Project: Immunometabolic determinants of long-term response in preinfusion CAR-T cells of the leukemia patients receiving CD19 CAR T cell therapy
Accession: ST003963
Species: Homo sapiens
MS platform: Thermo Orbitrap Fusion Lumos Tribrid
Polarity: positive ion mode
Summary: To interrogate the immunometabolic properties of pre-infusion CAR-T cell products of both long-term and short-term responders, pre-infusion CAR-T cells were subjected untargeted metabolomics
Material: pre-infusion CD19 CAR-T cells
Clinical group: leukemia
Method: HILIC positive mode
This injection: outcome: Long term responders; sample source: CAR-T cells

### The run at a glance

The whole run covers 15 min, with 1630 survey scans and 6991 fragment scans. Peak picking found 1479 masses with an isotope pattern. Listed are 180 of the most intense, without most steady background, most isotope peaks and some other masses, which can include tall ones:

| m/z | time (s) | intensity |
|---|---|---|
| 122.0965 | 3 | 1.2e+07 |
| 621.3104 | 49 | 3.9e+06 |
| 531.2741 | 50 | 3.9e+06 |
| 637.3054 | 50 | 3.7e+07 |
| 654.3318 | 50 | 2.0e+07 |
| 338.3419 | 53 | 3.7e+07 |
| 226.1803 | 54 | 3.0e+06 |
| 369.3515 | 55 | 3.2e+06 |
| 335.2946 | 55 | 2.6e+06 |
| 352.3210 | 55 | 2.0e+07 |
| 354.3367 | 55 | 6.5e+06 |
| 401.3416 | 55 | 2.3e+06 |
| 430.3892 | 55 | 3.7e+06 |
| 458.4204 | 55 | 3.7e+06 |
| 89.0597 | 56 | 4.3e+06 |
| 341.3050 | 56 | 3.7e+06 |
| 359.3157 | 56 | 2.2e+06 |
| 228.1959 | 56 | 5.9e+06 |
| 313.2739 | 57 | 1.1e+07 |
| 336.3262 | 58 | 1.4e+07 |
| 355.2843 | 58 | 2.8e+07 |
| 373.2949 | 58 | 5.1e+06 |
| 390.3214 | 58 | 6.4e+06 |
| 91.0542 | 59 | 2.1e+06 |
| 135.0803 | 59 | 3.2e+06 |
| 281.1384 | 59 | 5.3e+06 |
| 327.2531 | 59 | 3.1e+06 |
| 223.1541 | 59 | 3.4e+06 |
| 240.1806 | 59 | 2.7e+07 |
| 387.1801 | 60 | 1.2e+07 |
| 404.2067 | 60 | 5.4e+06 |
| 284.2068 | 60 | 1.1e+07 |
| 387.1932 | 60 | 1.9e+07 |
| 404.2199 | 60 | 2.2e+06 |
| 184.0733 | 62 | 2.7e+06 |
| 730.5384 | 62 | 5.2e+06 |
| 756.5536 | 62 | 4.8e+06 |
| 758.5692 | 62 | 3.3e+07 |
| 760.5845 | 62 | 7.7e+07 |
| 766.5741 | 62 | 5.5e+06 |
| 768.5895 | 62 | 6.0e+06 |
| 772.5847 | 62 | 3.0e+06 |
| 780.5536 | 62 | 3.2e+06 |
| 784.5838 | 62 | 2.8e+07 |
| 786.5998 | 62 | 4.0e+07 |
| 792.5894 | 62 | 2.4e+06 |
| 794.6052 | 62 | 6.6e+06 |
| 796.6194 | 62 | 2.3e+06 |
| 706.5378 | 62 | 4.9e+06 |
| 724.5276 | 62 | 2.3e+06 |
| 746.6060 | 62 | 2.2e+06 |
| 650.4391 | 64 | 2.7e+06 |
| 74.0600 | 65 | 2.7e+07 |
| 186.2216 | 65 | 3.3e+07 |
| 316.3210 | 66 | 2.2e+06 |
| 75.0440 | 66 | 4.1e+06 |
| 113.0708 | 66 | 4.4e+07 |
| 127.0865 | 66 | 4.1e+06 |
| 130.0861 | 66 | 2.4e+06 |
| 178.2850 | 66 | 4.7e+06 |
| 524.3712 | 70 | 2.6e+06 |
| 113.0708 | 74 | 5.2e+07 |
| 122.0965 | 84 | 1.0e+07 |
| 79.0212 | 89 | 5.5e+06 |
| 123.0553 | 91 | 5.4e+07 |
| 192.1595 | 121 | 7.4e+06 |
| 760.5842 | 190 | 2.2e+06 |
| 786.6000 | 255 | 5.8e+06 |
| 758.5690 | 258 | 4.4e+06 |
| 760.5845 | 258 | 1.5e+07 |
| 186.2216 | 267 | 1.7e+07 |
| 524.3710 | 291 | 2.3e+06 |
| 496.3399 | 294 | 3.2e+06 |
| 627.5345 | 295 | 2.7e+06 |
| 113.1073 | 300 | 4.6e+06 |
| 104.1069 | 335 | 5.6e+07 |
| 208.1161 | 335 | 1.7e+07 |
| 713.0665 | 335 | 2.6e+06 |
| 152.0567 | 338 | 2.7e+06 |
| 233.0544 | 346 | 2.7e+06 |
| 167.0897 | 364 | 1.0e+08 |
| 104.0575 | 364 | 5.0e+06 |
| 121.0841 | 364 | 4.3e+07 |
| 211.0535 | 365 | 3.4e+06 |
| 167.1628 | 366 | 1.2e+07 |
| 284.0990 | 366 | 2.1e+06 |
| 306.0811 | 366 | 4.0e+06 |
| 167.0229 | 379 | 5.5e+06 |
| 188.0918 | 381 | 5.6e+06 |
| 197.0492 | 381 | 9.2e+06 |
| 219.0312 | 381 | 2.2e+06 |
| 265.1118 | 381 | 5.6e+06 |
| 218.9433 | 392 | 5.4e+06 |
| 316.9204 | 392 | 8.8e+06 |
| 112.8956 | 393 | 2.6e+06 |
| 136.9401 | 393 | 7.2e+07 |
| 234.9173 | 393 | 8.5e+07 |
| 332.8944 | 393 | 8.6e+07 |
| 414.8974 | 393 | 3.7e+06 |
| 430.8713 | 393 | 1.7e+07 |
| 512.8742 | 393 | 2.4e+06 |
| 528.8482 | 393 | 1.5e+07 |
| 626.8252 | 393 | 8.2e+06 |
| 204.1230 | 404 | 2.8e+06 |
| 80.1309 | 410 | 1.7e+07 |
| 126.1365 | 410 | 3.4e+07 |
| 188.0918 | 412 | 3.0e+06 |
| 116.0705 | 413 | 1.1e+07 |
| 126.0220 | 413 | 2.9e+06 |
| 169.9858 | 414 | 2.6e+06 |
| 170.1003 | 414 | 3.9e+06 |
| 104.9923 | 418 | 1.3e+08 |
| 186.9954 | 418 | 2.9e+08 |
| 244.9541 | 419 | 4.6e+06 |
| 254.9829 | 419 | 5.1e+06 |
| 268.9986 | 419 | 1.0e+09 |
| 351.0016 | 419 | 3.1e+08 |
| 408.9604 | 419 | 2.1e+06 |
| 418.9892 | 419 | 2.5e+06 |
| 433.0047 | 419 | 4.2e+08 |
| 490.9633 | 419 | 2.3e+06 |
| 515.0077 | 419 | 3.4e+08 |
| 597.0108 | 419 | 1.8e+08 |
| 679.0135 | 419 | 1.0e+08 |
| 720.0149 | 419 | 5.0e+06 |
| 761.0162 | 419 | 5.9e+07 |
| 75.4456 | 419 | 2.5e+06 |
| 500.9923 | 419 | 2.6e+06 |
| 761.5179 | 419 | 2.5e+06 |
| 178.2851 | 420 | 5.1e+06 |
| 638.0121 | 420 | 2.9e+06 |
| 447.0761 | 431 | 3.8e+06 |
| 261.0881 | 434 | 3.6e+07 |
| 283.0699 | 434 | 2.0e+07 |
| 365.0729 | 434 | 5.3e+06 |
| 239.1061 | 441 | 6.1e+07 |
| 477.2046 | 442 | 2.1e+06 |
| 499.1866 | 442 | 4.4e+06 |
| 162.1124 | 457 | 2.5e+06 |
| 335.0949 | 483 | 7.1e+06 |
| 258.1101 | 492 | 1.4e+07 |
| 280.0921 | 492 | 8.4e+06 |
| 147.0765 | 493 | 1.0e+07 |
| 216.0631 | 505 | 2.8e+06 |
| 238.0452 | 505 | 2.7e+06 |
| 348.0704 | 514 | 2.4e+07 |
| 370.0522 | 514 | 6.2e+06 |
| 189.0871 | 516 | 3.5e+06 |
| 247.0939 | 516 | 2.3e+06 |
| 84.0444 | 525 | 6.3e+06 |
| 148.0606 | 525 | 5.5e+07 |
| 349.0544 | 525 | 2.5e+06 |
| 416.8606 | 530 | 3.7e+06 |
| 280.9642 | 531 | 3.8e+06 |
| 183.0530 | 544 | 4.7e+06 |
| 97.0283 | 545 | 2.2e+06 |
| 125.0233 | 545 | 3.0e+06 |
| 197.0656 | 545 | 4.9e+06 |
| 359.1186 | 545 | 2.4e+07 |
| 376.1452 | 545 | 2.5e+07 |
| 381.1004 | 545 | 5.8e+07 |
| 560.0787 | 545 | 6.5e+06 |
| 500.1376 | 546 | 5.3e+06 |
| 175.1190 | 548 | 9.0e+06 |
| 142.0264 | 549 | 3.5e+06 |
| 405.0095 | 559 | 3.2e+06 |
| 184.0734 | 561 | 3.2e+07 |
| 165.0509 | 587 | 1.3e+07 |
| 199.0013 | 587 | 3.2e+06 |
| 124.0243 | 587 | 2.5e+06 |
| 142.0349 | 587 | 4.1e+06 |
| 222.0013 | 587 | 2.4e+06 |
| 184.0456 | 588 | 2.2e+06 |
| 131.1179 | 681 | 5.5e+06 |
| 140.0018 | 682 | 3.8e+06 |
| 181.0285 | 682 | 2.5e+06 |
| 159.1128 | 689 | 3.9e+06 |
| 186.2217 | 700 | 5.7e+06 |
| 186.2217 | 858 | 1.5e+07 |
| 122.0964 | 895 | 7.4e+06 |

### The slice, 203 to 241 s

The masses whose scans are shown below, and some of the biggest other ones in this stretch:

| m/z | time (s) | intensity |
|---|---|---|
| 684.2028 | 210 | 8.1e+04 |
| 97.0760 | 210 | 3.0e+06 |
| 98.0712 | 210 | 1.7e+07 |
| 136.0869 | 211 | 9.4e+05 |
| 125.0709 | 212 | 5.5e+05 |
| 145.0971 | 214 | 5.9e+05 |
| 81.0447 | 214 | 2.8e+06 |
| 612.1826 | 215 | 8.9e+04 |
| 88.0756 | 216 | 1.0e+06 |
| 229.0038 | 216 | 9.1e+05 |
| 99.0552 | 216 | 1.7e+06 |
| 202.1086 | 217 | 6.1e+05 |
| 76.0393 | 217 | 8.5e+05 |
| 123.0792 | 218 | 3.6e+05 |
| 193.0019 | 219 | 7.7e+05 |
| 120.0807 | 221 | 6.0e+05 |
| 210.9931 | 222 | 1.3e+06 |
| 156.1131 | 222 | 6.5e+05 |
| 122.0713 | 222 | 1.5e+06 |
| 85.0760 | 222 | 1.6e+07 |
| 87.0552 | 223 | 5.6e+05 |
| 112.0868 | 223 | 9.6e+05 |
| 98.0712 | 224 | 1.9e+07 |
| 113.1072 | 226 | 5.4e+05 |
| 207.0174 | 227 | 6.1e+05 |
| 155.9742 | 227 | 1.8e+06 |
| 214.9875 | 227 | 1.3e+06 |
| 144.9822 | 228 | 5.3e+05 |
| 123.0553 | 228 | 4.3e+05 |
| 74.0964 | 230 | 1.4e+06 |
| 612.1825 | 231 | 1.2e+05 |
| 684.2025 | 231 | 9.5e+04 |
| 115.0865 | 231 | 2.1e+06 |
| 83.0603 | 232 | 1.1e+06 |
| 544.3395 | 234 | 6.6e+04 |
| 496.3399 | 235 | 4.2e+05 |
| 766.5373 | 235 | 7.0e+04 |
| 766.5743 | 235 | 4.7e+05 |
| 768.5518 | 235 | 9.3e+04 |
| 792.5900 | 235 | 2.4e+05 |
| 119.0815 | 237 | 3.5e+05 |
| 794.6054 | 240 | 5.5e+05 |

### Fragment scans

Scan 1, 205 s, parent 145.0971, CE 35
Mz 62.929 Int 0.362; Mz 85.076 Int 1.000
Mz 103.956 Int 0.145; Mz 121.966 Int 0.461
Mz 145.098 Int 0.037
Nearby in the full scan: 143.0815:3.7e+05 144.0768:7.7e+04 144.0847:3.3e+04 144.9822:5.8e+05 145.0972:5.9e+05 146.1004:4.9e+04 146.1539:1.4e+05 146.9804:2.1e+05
Likely formula C6H12N2O2 ([M+H]+, ion C6H13N2O2+).
Chance of each structure for C6H12N2O2 [M+H]+: 1-(2-hydroxyethyl)piperazin-2-one, O=C1CNCCN1CCO 8% | 4-(2-hydroxyethyl)piperazin-2-one, O=C1CN(CCO)CCN1 4% | other 88%

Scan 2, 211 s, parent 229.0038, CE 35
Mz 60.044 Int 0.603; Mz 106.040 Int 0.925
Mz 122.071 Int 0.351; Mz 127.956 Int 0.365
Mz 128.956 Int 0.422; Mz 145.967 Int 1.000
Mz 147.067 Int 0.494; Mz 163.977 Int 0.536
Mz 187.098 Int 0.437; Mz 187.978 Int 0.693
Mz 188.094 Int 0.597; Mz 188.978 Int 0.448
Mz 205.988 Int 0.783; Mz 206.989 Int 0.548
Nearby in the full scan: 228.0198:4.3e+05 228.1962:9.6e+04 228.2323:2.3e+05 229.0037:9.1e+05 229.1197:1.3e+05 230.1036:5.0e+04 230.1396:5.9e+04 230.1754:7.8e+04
Likely inorganic or metal-containing ion. This scan alone may not settle the call.

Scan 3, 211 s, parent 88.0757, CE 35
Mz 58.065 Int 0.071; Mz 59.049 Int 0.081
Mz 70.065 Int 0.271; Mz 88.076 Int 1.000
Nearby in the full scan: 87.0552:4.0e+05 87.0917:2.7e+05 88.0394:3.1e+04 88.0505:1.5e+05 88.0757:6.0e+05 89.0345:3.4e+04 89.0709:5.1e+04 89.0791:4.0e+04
Likely formula C4H9NO ([M+H]+, ion C4H10NO+). This scan alone may not settle the call.
Chance of each structure for C4H9NO [M+H]+: Morpholine, C1COCCN1 37% | 2-(1-Aziridinyl)ethanol, OCCN1CC1 5% | other 58%

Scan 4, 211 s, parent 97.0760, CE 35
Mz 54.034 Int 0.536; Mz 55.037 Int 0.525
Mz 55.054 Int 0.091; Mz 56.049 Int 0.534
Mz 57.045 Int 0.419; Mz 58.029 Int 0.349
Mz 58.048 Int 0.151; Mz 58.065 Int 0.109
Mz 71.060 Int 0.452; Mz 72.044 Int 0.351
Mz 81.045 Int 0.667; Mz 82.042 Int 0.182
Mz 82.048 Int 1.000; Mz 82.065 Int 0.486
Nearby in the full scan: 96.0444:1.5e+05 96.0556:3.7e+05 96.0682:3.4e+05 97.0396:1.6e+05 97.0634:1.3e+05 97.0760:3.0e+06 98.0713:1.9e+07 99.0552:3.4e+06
Peaks explained: 81.045 C4H5N2+, 54.034 C3H4N+. Composition C5H9N2+; not identified further.

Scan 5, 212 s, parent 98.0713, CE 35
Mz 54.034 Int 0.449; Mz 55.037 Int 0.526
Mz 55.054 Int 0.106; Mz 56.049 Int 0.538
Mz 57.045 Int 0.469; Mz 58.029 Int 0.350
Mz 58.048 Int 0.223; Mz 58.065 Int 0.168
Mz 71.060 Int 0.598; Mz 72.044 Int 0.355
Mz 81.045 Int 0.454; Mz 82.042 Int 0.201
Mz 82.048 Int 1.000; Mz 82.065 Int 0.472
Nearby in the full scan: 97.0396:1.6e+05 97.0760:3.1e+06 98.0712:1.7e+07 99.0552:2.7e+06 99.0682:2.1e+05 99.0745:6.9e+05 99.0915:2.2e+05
Fragments: 71.060 C3H7N2+, 56.049 C3H6N+. Composition C4H8N3+; not identified further. Much of the strong signal is not assigned to this ion.

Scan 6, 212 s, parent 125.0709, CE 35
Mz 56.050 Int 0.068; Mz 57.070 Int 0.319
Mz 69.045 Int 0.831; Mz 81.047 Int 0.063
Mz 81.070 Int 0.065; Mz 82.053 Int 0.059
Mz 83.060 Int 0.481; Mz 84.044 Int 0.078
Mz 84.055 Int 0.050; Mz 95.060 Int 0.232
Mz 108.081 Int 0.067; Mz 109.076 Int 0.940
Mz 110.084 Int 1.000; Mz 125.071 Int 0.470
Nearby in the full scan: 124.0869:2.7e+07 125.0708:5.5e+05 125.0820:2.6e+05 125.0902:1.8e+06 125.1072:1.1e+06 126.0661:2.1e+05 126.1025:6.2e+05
Likely formula C6H8N2O ([M+H]+, ion C6H9N2O+). The spectrum may be mixed.

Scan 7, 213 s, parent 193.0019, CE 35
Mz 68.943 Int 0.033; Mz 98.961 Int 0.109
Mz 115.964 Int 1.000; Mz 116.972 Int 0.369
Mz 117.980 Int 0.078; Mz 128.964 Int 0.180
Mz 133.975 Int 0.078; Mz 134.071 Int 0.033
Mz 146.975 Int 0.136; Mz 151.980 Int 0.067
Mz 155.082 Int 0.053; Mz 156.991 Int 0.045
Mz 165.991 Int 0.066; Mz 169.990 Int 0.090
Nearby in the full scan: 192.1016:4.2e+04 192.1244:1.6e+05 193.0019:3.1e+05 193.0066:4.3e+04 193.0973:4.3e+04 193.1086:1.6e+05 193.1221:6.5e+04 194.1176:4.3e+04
Likely inorganic or metal-containing ion. The spectrum may be mixed.

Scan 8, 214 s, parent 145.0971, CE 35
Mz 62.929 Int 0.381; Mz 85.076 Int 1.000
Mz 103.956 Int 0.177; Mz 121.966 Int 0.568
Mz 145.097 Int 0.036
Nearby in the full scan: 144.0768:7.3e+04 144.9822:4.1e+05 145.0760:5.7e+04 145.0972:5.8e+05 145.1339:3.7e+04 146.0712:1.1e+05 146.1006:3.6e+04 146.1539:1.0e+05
Likely formula C6H12N2O2 ([M+H]+, ion C6H13N2O2+). Much of the strong signal is not assigned to this ion.

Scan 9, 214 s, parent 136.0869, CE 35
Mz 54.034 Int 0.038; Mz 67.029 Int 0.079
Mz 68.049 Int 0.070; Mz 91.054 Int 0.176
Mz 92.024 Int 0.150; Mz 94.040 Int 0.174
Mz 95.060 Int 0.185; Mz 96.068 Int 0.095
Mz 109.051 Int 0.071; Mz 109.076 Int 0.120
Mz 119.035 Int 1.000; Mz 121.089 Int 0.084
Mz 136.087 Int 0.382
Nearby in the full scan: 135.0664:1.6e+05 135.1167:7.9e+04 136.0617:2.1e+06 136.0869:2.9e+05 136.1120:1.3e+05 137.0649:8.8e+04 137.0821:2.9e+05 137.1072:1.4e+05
Fragments: 95.060 C5H7N2+, 94.040 C4H4N3+, 92.024 C4H2N3+. Composition C7H10N3+; not identified further. The spectrum may be mixed.

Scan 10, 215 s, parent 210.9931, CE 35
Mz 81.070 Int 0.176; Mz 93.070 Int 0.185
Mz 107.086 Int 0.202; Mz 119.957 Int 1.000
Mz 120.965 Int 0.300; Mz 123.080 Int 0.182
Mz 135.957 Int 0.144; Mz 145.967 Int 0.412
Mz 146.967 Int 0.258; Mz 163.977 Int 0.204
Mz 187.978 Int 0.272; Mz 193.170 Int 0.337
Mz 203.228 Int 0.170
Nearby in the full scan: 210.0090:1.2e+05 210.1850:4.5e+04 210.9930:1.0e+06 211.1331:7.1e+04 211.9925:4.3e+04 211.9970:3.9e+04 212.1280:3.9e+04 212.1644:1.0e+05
Likely inorganic or metal-containing ion.

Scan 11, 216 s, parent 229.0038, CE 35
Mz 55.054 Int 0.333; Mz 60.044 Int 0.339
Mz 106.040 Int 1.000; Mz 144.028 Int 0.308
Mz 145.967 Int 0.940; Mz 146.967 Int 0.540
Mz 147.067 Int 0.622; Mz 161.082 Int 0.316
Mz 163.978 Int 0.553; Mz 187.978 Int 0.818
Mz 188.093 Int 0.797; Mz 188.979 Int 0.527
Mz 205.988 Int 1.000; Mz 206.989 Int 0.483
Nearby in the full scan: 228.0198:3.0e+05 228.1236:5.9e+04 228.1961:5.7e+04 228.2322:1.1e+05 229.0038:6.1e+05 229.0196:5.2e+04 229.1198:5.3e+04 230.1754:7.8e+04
Likely inorganic or metal-containing ion. This scan alone may not settle the call.

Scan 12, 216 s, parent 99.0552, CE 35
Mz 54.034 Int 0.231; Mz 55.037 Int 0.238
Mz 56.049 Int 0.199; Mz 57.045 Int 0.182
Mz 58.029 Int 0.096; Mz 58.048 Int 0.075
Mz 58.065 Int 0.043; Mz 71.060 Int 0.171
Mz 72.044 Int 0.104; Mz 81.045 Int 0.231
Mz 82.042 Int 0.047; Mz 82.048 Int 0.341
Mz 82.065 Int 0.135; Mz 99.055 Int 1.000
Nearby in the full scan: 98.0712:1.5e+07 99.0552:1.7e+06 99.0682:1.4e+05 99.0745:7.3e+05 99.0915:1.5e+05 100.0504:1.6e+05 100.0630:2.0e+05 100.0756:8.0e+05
Likely formula C4H6N2O ([M+H]+, ion C4H7N2O+). This scan alone may not settle the call.

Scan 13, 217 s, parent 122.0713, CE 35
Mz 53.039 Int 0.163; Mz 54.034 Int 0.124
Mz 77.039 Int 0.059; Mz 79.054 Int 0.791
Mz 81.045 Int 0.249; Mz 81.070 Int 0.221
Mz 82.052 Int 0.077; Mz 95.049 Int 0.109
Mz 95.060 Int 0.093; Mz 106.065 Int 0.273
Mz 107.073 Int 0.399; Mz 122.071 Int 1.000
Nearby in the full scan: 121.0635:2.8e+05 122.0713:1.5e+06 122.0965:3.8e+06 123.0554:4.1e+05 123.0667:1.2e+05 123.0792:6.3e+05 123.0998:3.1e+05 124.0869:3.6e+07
Peaks explained: 81.045 C4H5N2+, 53.039 C4H5+. Composition C6H8N3+; not identified further. The spectrum may be mixed.

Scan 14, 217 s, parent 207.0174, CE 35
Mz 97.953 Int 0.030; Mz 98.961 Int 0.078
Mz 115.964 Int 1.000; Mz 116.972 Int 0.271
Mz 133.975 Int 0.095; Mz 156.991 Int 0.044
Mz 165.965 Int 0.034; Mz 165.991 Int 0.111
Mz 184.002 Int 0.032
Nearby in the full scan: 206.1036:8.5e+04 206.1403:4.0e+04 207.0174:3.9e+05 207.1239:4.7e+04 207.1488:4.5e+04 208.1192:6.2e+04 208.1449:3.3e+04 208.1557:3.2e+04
Likely inorganic or metal-containing ion.

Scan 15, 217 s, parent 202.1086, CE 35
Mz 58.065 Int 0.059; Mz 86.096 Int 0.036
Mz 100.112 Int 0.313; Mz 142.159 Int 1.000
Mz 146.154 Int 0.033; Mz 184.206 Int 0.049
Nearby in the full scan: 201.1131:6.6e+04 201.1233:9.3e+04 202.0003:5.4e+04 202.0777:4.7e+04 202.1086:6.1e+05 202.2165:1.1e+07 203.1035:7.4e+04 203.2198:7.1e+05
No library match. No confident formula. Fragments with one fitting formula: 100.112 C6H14N+, 58.065 C3H8N+. The spectrum may be mixed.

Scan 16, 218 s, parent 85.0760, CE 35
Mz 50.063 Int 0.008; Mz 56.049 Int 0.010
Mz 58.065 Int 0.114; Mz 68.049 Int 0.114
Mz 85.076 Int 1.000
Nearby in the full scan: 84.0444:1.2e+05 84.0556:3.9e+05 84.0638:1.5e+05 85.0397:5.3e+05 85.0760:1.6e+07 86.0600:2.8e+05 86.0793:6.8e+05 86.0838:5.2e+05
Likely formula C4H8N2 ([M+H]+, ion C4H9N2+).

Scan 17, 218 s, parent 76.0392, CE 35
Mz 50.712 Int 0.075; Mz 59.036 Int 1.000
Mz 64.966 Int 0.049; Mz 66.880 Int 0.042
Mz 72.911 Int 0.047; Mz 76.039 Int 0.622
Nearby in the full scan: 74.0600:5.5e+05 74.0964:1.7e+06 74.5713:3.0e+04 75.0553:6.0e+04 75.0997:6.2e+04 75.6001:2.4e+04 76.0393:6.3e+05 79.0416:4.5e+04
Likely formula C2H5NO2 ([M+H]+, ion C2H6NO2+).
Chance of each structure for C2H5NO2 [M+H]+: Nitroethane, CC[N+](=O)[O-] 26% | N-methoxymethanimine oxide, C=[N+]([O-])OC 5% | Glycine, NCC(=O)O 5% | other 64%

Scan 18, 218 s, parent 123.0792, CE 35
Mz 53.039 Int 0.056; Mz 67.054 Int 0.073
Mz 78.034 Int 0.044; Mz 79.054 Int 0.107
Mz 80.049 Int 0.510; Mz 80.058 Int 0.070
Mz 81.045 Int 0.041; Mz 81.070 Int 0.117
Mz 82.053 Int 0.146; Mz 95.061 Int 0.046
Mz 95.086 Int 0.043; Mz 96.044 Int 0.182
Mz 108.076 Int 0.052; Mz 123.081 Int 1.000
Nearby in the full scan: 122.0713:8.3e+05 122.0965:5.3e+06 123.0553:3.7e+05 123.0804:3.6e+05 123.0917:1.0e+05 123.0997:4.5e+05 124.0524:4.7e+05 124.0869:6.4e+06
Ion formula probably C8H11O+. The spectrum may be mixed.

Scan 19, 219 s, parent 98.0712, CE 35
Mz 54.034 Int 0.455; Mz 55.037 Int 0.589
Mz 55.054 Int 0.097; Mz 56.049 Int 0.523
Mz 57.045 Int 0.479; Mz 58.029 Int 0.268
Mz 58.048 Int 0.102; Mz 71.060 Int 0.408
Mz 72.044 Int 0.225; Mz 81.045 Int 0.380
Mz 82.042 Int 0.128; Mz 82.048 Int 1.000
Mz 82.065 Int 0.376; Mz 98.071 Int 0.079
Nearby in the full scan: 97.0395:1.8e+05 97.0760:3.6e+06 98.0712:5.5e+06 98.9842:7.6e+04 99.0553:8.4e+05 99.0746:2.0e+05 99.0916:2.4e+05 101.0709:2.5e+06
Composition C4H8N3+; not identified further. Much of the strong signal is not assigned to this ion.

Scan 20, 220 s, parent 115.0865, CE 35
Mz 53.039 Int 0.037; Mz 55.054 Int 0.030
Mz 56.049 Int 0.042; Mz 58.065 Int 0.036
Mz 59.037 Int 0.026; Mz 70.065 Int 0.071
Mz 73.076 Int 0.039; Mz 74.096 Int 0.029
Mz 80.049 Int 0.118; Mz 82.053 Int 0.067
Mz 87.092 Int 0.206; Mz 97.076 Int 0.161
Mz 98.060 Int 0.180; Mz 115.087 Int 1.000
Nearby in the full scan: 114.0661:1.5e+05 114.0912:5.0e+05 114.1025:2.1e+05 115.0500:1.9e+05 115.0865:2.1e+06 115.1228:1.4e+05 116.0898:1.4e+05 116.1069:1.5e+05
Composition C5H11N2O+; not identified further.

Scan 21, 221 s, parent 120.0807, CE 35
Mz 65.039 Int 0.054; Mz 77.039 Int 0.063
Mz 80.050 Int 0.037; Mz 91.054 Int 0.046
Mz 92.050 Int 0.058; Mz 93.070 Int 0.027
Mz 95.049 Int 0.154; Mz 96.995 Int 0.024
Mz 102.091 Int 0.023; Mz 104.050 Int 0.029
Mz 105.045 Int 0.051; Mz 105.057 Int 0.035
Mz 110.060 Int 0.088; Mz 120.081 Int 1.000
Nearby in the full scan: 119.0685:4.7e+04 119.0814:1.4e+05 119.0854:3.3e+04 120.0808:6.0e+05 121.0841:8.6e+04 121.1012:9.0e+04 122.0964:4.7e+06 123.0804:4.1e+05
Peaks explained: 104.050 C7H6N+, 92.050 C6H6N+, 91.054 C7H7+, 80.050 C5H6N+, 77.039 C6H5+, 65.039 C5H5+. Composition C8H10N+; not identified further.

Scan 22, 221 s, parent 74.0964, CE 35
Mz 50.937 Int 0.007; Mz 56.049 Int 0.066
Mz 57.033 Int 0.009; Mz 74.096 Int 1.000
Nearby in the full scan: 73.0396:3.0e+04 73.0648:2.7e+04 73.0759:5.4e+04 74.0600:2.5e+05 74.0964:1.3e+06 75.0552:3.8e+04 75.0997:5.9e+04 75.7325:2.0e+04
Ion formula probably C4H12N+.

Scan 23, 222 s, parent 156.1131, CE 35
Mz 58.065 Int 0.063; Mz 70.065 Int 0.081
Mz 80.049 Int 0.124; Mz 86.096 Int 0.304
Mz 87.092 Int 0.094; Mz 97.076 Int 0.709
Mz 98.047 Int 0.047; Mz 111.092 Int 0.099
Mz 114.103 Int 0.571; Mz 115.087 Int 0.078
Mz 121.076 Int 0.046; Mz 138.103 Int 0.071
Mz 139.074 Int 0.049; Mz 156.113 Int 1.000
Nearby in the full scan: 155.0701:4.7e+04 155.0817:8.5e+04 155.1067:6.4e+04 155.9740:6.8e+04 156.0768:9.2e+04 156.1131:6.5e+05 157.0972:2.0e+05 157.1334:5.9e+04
Composition C7H14N3O+; not identified further.

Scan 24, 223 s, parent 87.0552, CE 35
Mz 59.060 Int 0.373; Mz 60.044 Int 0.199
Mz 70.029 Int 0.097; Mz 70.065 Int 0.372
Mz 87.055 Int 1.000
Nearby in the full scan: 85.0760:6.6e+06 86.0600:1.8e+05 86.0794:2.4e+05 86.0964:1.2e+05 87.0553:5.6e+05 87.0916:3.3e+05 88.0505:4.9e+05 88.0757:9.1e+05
Likely formula C3H6N2O ([M+H]+, ion C3H7N2O+). Class: Carboxylic acids and derivatives.
Chance of each structure for C3H6N2O [M+H]+: N-methanimidoyl-N-methylformamide, CN(C=N)C=O 19% | 3-aminoazetidin-2-one, NC1CNC1=O 7% | N-(methyliminomethyl)formamide, CN=CNC=O 5% | other 69%

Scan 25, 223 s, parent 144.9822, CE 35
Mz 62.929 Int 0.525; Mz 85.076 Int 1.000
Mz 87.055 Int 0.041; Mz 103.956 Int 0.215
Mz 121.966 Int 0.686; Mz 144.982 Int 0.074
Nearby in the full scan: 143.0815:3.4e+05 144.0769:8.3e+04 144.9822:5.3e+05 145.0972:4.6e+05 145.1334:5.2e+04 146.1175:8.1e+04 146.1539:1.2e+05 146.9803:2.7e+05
Likely inorganic or metal-containing ion. This scan alone may not settle the call.

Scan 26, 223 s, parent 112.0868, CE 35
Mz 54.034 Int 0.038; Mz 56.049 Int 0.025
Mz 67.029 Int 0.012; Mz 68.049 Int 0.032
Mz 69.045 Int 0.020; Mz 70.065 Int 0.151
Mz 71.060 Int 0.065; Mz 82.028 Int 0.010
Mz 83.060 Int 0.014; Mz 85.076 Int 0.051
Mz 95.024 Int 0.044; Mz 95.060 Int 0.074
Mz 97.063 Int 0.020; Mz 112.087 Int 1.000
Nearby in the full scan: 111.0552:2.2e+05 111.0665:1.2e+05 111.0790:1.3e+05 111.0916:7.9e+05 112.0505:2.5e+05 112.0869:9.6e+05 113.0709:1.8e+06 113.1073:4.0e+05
Peaks explained: 95.060 C5H7N2+, 71.060 C3H7N2+, 70.065 C4H8N+. Composition C5H10N3+; not identified further.

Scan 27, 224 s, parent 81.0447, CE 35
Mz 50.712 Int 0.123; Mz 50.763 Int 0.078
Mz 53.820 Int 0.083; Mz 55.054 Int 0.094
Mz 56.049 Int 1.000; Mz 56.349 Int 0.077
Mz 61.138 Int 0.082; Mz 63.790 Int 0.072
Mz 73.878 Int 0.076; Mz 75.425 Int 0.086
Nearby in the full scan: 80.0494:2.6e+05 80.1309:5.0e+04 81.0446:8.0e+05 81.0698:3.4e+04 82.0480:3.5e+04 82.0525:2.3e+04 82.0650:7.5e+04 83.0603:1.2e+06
Ion formula probably C4H5N2+. Much of the strong signal is not assigned to this ion.

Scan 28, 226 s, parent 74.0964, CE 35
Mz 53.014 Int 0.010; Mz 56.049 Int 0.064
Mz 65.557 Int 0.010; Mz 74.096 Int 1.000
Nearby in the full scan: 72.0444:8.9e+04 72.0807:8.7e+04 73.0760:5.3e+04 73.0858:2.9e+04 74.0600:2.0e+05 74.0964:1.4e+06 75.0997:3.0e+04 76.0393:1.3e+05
Composition C4H12N+; not identified further. This scan alone may not settle the call.

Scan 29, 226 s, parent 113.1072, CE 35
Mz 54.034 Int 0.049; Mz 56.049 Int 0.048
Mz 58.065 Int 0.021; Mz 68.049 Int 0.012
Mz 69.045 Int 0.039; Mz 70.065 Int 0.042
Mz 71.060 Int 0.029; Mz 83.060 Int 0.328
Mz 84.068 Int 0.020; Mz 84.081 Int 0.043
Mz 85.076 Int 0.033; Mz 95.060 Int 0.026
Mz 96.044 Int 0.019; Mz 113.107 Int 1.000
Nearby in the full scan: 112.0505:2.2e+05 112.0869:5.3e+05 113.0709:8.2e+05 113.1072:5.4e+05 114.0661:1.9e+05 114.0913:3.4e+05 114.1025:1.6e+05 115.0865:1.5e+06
Assigned product ions: 84.081 C5H10N+, 83.060 C4H7N2+, 56.049 C3H6N+, 54.034 C3H4N+. Tentatively 1,4-Diazabicyclo[2.2.2]octane, C1CN2CCN1CC2 or a related isomer (C6H12N2, [M+H]+). The spectrum may be mixed.
Chance of each structure for C6H12N2 [M+H]+: 1,4-Diazabicyclo[2.2.2]octane, C1CN2CCN1CC2 39% | other 61%

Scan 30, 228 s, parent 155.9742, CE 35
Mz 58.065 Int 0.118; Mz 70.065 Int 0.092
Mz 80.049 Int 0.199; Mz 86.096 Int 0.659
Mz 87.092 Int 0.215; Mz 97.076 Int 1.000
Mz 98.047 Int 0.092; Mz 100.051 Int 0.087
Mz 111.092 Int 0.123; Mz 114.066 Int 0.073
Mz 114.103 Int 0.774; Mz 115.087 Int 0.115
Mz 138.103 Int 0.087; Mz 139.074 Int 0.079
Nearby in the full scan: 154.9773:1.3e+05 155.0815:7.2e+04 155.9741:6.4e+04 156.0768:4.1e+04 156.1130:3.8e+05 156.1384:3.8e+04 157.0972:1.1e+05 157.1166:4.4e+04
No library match. No confident formula. The spectrum may be mixed.

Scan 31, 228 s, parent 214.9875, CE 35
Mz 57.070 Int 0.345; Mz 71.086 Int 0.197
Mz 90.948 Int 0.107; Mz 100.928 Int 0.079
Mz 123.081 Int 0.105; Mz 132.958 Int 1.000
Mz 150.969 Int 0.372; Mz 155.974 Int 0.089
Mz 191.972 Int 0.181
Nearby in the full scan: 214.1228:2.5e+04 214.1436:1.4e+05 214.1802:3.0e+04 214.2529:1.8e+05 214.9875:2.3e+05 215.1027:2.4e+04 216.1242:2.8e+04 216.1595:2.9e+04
Likely inorganic or metal-containing ion.

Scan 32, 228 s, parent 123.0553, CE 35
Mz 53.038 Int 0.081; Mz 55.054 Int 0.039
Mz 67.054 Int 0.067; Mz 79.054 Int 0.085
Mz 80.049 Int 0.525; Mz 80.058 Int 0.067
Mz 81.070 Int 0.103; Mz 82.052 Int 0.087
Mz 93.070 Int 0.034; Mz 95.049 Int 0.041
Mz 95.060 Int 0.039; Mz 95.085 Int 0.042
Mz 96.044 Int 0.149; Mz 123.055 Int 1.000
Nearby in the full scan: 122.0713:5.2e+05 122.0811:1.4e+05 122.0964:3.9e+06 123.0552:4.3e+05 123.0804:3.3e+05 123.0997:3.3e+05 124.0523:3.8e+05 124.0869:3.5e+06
[M+H]+ of C6H6N2O, probably Nicotinamide, NC(=O)c1cccnc1. Class: Pyridines and derivatives. This scan alone may not settle the call. The spectrum may be mixed.
Chance of each structure for C6H6N2O [M+H]+: Nicotinamide, NC(=O)c1cccnc1 87% | other 13%

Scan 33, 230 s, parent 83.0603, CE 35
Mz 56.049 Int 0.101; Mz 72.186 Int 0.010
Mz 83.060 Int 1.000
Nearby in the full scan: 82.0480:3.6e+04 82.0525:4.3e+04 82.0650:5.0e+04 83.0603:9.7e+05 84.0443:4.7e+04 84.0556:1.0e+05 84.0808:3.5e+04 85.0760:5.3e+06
Likely formula C4H6N2 ([M+H]+, ion C4H7N2+). Class: Azoles. This scan alone may not settle the call.
Chance of each structure for C4H6N2 [M+H]+: Fomepizole, Cc1cn[nH]c1 47% | 4-methylimidazole, Cc1cnc[nH]1 5% | N-methylpyrazole, Cn1cccn1 3% | other 45%

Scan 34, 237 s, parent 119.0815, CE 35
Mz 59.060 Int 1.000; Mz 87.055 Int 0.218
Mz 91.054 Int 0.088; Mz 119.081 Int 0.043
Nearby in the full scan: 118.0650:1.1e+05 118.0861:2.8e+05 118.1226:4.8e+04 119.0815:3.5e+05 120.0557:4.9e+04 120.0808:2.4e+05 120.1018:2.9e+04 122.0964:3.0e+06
Assigned product ions: 87.055 C3H7N2O+, 59.060 C2H7N2+. Ion formula probably C4H11N2O2+.

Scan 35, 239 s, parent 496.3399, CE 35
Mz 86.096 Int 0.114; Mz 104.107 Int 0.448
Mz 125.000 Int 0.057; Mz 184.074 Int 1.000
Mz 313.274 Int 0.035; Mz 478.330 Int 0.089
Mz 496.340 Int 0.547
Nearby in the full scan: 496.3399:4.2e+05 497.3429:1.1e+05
Lipid: LPC 16:0 (C24H50NO7P, [M+H]+).

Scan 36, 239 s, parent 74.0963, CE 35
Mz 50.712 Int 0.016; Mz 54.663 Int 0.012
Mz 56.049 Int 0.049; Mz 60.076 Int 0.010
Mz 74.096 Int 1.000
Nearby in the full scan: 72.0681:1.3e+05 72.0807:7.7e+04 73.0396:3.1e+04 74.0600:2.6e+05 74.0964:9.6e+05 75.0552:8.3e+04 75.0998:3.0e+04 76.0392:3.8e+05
Composition C4H12N+; not identified further. This scan alone may not settle the call.

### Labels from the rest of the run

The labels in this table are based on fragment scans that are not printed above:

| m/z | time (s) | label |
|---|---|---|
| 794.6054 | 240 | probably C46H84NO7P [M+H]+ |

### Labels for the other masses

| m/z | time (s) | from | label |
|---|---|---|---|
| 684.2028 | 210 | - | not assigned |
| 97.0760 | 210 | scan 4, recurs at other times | probably C5H9N2+ (perhaps background, or a peak's tail) |
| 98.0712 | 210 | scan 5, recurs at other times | probably C4H8N3+ (the spectrum may be mixed) (perhaps background, or a peak's tail) |
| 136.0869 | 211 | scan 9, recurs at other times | probably C7H10N3+ (the spectrum may be mixed) (perhaps background, or a peak's tail) |
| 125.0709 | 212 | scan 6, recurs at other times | probably C6H8N2O [M+H]+ (the spectrum may be mixed) (perhaps background, or a peak's tail) |
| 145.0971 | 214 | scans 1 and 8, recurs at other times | probably C6H12N2O2 [M+H]+ (perhaps background, or a peak's tail) |
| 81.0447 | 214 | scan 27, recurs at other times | tentatively C4H5N2+ (the spectrum may be mixed) (perhaps background, or a peak's tail) |
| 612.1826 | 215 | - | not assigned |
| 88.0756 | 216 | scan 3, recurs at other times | probably C4H9NO [M+H]+ (perhaps background, or a peak's tail) |
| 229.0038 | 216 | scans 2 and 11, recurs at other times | probably an inorganic or metal-containing ion (perhaps background, or a peak's tail) |
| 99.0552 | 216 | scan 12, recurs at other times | probably C4H6N2O [M+H]+ (perhaps background, or a peak's tail) |
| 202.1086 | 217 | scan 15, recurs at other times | not assigned (perhaps background, or a peak's tail) |
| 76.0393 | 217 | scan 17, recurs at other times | probably C2H5NO2 [M+H]+ (perhaps background, or a peak's tail) |
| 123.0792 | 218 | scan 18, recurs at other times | tentatively C8H11O+ (the spectrum may be mixed) (perhaps background, or a peak's tail) |
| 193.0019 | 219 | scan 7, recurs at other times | probably an inorganic or metal-containing ion (perhaps background, or a peak's tail) |
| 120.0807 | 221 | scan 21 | probably C8H10N+ |
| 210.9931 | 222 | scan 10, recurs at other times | probably an inorganic or metal-containing ion (perhaps background, or a peak's tail) |
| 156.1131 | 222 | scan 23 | C7H14N3O+ |
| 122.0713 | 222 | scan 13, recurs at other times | probably C6H8N3+ (the spectrum may be mixed) (perhaps background, or a peak's tail) |
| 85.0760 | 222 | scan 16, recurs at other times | probably C4H8N2 [M+H]+ (perhaps background, or a peak's tail) |
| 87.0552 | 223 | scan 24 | probably C3H6N2O [M+H]+ |
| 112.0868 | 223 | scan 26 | C5H10N3+ |
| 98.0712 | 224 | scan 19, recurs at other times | probably C4H8N3+ (the spectrum may be mixed) (perhaps background, or a peak's tail) |
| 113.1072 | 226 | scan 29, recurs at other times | tentatively 1,4-Diazabicyclo[2.2.2]octane or an isomer, C6H12N2 [M+H]+ (the spectrum may be mixed), usually a lab contaminant (perhaps background, or a peak's tail) |
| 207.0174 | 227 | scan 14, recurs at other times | probably an inorganic or metal-containing ion (perhaps background, or a peak's tail) |
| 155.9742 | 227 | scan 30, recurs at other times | not assigned (perhaps background, or a peak's tail) |
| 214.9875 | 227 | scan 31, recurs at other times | probably an inorganic or metal-containing ion (perhaps background, or a peak's tail) |
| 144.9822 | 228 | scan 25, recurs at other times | probably an inorganic or metal-containing ion (perhaps background, or a peak's tail) |
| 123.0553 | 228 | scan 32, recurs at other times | likely Nicotinamide, C6H6N2O [M+H]+ (the spectrum may be mixed) (perhaps background, or a peak's tail) |
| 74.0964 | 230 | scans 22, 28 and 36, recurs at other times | tentatively C4H12N+ (perhaps background, or a peak's tail) |
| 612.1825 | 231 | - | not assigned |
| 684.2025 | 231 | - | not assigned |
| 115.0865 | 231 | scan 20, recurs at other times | C5H11N2O+ (perhaps background, or a peak's tail) |
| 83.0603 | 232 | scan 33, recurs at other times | probably C4H6N2 [M+H]+ (perhaps background, or a peak's tail) |
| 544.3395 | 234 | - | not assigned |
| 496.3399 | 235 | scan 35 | LPC 16:0, C24H50NO7P [M+H]+ |
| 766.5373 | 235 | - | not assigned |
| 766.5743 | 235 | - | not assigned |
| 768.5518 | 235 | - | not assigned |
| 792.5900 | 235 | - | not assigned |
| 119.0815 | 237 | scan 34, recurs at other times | tentatively C4H11N2O2+ (perhaps background, or a peak's tail) |